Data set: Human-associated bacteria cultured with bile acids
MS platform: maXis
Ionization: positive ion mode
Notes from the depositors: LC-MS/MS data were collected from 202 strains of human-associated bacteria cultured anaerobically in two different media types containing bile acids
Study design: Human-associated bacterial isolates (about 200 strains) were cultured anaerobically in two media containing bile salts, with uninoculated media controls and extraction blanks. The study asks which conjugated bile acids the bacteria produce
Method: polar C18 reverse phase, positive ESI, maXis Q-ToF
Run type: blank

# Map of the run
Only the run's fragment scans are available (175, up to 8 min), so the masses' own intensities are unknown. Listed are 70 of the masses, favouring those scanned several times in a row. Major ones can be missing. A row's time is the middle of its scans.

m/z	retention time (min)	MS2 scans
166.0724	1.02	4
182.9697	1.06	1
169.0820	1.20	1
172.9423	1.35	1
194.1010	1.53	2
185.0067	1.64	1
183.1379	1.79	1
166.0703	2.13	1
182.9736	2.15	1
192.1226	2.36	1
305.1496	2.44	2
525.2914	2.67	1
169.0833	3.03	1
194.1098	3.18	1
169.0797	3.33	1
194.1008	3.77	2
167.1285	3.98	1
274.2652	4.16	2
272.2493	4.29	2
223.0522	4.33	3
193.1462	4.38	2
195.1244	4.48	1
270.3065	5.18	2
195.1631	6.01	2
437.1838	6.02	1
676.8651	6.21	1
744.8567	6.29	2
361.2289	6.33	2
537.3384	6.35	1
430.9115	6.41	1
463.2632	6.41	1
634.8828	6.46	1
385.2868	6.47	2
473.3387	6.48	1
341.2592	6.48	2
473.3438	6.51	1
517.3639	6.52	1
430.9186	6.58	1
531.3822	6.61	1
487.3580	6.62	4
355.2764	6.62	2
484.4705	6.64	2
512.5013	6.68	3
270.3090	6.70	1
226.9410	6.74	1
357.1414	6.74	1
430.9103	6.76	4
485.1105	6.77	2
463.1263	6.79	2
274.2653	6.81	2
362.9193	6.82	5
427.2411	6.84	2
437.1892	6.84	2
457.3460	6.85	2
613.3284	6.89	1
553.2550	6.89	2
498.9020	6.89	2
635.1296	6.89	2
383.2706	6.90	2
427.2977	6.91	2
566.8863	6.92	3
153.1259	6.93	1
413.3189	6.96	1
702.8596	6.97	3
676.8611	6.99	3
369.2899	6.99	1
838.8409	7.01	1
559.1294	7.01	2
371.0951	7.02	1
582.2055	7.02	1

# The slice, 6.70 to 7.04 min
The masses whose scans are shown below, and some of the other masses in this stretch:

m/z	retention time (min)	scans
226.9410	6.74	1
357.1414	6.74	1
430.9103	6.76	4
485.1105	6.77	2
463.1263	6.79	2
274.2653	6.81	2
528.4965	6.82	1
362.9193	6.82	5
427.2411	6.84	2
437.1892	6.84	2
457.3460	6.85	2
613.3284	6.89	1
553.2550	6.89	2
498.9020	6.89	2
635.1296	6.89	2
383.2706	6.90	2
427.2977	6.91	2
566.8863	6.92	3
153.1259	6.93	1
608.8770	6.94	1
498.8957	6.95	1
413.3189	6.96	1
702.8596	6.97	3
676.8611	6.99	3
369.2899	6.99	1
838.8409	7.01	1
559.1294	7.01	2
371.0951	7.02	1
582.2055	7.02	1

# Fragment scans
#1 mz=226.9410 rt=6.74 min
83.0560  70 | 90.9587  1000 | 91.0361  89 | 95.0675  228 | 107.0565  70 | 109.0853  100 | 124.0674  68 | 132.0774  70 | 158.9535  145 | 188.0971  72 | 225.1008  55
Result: Tentative composition C8HCl2N2O2+. This scan alone may not settle the call.

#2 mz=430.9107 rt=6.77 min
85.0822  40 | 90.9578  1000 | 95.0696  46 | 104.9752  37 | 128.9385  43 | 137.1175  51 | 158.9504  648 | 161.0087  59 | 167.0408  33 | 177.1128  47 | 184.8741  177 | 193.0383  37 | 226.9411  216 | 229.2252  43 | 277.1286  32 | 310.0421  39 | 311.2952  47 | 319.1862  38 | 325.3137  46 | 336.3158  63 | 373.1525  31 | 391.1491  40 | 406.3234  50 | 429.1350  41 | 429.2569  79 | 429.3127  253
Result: Reads as salt cluster ion.

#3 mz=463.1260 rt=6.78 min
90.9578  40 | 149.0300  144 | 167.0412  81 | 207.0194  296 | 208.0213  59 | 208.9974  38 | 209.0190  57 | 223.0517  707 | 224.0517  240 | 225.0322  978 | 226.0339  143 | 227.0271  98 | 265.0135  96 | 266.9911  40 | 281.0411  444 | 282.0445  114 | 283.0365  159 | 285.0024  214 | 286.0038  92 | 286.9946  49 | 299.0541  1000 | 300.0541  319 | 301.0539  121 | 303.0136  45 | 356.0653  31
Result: Reads as siloxane background ion. This scan alone may not settle the call.

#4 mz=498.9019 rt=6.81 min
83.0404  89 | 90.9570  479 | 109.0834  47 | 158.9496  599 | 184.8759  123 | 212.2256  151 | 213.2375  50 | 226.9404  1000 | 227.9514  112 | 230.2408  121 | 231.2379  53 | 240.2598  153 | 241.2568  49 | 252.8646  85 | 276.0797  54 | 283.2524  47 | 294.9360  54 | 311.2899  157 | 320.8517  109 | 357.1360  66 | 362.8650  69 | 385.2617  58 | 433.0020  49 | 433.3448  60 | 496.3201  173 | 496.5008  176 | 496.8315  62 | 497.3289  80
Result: Reads as salt cluster ion.

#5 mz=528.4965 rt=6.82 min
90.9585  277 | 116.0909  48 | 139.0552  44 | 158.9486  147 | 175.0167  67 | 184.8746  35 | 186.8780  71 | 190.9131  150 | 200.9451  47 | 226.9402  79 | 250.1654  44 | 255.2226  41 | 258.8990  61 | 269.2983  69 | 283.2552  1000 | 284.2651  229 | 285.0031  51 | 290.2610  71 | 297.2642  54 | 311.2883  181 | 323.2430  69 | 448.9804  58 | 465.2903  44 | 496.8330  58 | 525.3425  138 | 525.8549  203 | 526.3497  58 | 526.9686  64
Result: Tentative composition C32H66NO4+. This scan alone may not settle the call. Some main peaks are unassigned, so the spectrum may be mixed.

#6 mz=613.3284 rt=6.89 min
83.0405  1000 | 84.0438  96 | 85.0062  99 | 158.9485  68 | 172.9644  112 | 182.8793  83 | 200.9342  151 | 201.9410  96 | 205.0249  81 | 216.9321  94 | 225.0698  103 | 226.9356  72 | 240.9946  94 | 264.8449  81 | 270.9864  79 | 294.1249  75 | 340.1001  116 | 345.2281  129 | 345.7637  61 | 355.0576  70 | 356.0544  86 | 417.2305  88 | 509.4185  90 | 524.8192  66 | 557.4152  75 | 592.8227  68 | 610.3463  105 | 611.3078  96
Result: Tentative composition C34H37N12+. This scan alone may not settle the call. Some main peaks are unassigned, so the spectrum may be mixed.

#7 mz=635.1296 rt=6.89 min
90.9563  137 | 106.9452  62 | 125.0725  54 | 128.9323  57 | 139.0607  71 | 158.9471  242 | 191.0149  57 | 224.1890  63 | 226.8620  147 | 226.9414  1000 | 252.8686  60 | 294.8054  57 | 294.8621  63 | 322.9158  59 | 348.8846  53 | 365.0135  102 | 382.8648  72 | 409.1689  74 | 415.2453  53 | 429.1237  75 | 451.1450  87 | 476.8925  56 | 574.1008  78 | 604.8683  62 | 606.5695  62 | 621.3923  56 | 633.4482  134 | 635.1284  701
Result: Reads as inorganic or metal-containing ion. This scan alone may not settle the call.

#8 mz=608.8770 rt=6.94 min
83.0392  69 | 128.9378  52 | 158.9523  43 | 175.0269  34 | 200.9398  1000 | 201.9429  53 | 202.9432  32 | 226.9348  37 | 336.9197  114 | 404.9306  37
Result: Reads as salt cluster ion (C7H9N2O18Na7K+). This scan alone may not settle the call.

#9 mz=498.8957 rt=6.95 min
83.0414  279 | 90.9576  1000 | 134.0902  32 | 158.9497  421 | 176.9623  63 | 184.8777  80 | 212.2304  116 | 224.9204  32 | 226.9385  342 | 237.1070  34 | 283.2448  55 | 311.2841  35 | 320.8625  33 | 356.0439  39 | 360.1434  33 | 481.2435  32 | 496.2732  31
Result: Reads as inorganic or metal-containing ion.

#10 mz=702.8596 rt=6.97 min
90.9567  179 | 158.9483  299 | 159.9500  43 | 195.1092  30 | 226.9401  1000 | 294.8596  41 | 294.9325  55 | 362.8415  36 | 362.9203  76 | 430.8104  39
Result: Reads as salt cluster ion. This scan alone may not settle the call.

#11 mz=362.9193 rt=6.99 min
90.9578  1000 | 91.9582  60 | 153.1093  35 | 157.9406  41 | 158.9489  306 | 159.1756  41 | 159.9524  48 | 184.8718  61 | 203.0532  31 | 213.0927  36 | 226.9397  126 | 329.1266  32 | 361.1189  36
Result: Reads as inorganic or metal-containing ion. This scan alone may not settle the call.

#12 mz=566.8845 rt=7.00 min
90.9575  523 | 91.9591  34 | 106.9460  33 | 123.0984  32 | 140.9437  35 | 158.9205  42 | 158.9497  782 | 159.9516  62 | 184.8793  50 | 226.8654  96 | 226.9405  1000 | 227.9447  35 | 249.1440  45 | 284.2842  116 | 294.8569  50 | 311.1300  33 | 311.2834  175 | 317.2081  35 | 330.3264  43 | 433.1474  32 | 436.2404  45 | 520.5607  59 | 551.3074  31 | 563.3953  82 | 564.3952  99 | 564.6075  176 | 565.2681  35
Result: Reads as salt cluster ion.

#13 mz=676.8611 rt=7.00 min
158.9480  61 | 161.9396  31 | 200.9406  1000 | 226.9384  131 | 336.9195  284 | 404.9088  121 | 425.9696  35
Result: Reads as inorganic or metal-containing ion.

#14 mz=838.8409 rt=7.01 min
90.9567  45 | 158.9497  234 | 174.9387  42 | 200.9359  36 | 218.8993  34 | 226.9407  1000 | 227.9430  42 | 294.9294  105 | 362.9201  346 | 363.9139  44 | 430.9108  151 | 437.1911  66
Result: Reads as salt cluster ion. This scan alone may not settle the call.

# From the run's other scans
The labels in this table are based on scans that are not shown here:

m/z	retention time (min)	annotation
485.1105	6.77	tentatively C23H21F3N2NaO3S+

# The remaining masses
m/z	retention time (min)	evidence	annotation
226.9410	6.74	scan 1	tentatively C8HCl2N2O2+
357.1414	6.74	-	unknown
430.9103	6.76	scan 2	probably a salt cluster ion
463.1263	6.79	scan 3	probably a siloxane background ion
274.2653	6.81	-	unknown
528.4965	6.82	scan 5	tentatively C32H66NO4+ (the spectrum may be mixed)
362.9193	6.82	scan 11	probably an inorganic or metal-containing ion
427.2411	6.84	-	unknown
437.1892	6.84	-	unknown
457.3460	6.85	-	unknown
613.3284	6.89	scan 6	tentatively C34H37N12+ (the spectrum may be mixed)
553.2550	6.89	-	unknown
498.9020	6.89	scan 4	probably a salt cluster ion
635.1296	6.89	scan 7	probably an inorganic or metal-containing ion
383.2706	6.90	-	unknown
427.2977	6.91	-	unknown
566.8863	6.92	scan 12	probably a salt cluster ion
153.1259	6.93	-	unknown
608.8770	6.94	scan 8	probably a salt cluster ion
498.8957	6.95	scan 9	probably an inorganic or metal-containing ion
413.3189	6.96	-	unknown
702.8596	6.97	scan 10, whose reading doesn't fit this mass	unknown
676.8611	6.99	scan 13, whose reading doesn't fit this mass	unknown
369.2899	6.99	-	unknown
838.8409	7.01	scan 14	probably a salt cluster ion
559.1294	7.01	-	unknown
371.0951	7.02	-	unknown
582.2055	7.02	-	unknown